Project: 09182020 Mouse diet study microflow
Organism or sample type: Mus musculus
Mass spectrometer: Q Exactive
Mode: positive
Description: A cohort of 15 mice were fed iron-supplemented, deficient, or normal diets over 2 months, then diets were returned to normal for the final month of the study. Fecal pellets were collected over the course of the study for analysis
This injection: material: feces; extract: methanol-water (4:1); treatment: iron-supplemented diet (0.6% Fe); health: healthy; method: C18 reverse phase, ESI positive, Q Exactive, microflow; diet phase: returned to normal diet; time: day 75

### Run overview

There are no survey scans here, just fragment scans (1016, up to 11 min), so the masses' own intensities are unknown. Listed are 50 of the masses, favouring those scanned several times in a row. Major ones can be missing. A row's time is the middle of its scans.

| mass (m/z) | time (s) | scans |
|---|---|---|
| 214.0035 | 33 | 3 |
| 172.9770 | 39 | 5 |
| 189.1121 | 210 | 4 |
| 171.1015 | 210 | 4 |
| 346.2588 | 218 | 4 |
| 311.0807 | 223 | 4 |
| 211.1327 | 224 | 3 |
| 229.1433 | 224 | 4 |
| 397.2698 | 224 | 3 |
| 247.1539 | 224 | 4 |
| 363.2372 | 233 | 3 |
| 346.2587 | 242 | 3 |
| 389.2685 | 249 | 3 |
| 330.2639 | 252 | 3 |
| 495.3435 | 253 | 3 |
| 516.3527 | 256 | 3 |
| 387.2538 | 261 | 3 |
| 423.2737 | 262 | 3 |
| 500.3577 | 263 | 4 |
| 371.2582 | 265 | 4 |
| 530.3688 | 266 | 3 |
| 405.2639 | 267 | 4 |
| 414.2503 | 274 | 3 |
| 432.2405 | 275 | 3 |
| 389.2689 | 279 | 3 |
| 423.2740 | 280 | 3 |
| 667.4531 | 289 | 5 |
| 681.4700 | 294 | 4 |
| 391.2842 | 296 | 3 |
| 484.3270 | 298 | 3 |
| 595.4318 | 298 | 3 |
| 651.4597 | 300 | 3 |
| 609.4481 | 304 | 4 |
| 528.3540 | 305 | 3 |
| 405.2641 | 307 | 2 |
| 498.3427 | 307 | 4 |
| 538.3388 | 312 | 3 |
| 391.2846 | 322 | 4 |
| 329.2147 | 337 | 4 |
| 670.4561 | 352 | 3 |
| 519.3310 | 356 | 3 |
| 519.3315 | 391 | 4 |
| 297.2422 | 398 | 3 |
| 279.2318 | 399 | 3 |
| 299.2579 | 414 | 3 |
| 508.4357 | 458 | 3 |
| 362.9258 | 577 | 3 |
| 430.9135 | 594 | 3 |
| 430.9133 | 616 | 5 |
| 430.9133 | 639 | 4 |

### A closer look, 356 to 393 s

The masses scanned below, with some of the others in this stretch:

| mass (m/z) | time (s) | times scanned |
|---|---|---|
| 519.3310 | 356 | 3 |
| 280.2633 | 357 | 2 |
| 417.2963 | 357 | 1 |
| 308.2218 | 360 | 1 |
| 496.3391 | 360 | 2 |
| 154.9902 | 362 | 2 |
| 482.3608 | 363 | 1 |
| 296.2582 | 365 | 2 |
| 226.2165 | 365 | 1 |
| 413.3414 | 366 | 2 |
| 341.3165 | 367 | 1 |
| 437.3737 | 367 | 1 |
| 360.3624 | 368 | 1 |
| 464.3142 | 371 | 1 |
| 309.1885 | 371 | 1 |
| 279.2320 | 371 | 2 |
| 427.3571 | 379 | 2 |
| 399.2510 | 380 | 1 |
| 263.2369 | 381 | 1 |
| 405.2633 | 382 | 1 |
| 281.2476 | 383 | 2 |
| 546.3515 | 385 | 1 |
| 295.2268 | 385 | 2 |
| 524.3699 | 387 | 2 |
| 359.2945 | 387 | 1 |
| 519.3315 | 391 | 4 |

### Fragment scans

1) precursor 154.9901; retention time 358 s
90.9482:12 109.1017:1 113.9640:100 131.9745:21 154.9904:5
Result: Reads as iron adduct ion (FeC4H7N2O+). Confidence 0.86.

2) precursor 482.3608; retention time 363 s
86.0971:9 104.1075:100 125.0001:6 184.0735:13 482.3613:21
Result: Probably LPC O-16:0, C24H52NO6P, as [M+H]+. Confidence 0.84.
Assigned peaks: 86.0971 C5H12N+; 104.1075 C5H14NO+; 125.0001 C2H6O4P+; 184.0735 C5H15NO4P+; 482.3613 precursor

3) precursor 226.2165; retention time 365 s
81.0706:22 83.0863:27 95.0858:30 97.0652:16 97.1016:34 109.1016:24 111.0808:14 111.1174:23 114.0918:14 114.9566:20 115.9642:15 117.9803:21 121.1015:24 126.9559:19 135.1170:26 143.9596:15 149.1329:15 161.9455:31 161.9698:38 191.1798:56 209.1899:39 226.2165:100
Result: A weak lead: FA 14:1 amide, C14H27NO, [M+H]+. Confidence 0.54.
Assigned peaks: 81.0706 C6H9+; 83.0863 C6H11+; 95.0858 C7H11+; 97.0652 C6H9O+; 97.1016 C7H13+; 109.1016 C8H13+; 111.0808 C7H11O+; 111.1174 C8H15+; 114.0918 C6H12NO+; 149.1329 C11H17+; 191.1798 C14H23+; 209.1899 C14H25O+; 226.2165 precursor

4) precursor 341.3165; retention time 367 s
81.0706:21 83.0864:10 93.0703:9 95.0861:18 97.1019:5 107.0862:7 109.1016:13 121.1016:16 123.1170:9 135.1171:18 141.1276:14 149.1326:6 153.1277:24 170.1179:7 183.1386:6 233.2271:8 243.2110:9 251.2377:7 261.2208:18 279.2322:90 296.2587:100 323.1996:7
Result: Losses from the precursor: C2H7N to 296.2587. Low-mass fragments fit 170.1179 C9H16NO2+, 153.1277 C10H17O+, 149.1326 C11H17+, 141.1276 C9H17O+, 135.1171 C10H15+, 123.1170 C9H15+, 109.1016 C8H13+, 107.0862 C8H11+, 95.0861 C7H11+, 93.0703 C7H9+, 81.0706 C6H9+. Ranked ion formulas (unconfirmed): C20H41N2O2+, score 0.21. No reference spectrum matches.

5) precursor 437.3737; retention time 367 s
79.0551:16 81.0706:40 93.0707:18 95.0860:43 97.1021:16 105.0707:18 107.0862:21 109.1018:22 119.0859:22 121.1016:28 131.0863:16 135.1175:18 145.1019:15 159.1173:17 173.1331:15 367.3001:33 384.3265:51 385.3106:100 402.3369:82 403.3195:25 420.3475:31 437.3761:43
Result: Losses from the precursor: NH3 to 420.3475, H2O + NH3 to 402.3369. Ranked ion formulas (unconfirmed): C26H49N2O3+, score 0.96. If right, neutral C26H48N2O3, [M+H]+. Assuming C26H49N2O3+: fragments: 420.3475 C26H46NO3+, 402.3369 C26H44NO2+, 384.3265 C26H42NO+, 173.1331 C13H17+, 159.1173 C12H15+, 145.1019 C11H13+, 135.1175 C10H15+, 131.0863 C10H11+, 119.0859 C9H11+, 109.1018 C8H13+, 107.0862 C8H11+, 105.0707 C8H9+, 97.1021 C7H13+, 95.0860 C7H11+, 93.0707 C7H9+, 81.0706 C6H9+, 79.0551 C6H7+. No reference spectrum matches. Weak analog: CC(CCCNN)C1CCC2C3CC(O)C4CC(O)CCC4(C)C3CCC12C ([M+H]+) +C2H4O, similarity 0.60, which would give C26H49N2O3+.

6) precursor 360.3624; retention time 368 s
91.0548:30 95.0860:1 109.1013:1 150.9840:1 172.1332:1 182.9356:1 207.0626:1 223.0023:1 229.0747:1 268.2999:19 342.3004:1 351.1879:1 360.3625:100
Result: The ion is C25H46N+. Confidence 1.00.
Assigned peaks: 91.0548 C7H7+; 268.2999 C18H38N+; 360.3625 precursor

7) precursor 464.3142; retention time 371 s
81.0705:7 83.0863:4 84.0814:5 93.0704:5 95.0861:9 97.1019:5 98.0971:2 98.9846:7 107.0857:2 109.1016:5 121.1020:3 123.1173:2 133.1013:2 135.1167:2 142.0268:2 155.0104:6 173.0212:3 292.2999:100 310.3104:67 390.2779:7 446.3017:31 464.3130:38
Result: C23H46NO6P, seen as [M+H]+: LPE O-18:2.
Assigned peaks: 81.0705 C6H9+; 83.0863 C6H11+; 84.0814 C5H10N+; 93.0704 C7H9+; 95.0861 C7H11+; 97.1019 C7H13+; 98.9846 H4O4P+; 107.0857 C8H11+; 109.1016 C8H13+; 123.1173 C9H15+; 135.1167 C10H15+; 142.0268 C2H9NO4P+; 155.0104 C3H8O5P+; 292.2999 C20H38N+; 310.3104 C20H40NO+; 390.2779 C20H41NO4P+; 464.3130 precursor

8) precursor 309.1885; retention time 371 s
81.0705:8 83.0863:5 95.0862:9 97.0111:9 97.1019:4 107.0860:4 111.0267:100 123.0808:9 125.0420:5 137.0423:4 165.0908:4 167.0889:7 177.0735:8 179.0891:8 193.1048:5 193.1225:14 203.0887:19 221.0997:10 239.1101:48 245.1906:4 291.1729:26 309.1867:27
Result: The ion is best explained as C18H29O2S+.
Assigned peaks: 81.0705 C6H9+; 83.0863 C6H11+; 95.0862 C7H11+; 97.0111 C5H5S+; 111.0267 C6H7S+; 123.0808 C8H11O+; 125.0420 C7H9S+; 137.0423 C8H9S+; 165.0908 C10H13O2+; 167.0889 C10H15S+; 177.0735 C11H13S+; 179.0891 C11H15S+; 193.1048 C12H17S+; 193.1225 C12H17O2+; 221.0997 C13H17OS+; 239.1101 C13H19O2S+; 245.1906 C17H25O+; 309.1867 precursor

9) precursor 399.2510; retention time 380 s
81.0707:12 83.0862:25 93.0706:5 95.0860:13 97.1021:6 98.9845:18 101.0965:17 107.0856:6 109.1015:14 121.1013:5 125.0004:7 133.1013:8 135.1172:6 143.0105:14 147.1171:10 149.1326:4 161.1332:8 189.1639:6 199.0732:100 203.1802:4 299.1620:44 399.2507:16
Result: Likely Tri(butoxyethyl)phosphate, CCCCOCCOP(=O)(OCCOCCCC)OCCOCCCC (C18H39O7P, [M+H]+). Confidence 0.86.
Chance of each structure for C18H39O7P [M+H]+: Tri(butoxyethyl)phosphate, CCCCOCCOP(=O)(OCCOCCCC)OCCOCCCC: 86%; none of these: 14%
Assigned peaks: 81.0707 C6H9+; 83.0862 C6H11+; 93.0706 C7H9+; 95.0860 C7H11+; 97.1021 C7H13+; 98.9845 H4O4P+; 101.0965 C6H13O+ (*CCOCCCC); 107.0856 C8H11+; 109.1015 C8H13+; 125.0004 C2H6O4P+; 135.1172 C10H15+; 143.0105 C2H8O5P+; 147.1171 C11H15+; 149.1326 C11H17+; 161.1332 C12H17+; 189.1639 C14H21+; 199.0732 C6H16O5P+; 203.1802 C15H23+; 299.1620 C12H28O6P+ (*OP(=O)(OCCOCCCC)OCCOCCCC); 399.2507 precursor

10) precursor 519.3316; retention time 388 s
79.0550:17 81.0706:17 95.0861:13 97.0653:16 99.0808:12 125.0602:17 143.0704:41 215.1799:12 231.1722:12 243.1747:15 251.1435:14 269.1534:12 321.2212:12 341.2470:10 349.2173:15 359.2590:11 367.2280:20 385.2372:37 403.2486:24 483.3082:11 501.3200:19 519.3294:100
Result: Low-mass fragments fit 143.0704 C7H11O3+, 125.0602 C7H9O2+, 99.0808 C6H11O+, 97.0653 C6H9O+, 95.0861 C7H11+, 81.0706 C6H9+, 79.0550 C6H7+. No formula scored well. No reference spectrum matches.

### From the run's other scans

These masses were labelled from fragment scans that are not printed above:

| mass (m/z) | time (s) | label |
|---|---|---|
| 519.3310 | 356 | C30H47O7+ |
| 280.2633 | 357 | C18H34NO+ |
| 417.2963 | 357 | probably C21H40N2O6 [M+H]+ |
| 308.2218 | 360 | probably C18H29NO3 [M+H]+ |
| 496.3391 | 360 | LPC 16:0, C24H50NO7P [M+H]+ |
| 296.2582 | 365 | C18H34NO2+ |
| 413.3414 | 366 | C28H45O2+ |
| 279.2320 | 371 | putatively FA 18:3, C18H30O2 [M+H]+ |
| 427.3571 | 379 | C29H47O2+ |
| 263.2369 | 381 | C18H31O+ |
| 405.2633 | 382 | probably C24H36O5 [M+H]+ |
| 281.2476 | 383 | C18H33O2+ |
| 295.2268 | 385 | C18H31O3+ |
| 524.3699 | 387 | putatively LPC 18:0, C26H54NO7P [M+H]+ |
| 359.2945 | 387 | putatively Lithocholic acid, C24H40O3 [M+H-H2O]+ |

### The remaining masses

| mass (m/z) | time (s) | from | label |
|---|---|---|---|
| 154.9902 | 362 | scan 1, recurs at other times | probably an iron adduct ion (perhaps background, or a peak's tail) |
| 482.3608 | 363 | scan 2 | likely LPC O-16:0, C24H52NO6P [M+H]+ |
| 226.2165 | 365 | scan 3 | tentatively FA 14:1 amide, C14H27NO [M+H]+ |
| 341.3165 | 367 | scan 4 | unassigned |
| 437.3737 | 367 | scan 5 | unassigned |
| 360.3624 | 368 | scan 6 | C25H46N+ |
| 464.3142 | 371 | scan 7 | putatively LPE O-18:2, C23H46NO6P [M+H]+ |
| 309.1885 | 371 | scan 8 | C18H29O2S+ |
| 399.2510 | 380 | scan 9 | likely Tri(butoxyethyl)phosphate, C18H39O7P [M+H]+, usually a lab contaminant |
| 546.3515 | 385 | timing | probably [M+Na]+ of the molecule that gives 524.3699 (putatively LPC 18:0) |
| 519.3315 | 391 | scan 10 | unassigned |

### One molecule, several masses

- At 387 s, 2 masses probably come from one molecule, putatively LPC 18:0 (C26H54NO7P): 524.3699 [M+H]+ and 546.3515 [M+Na]+.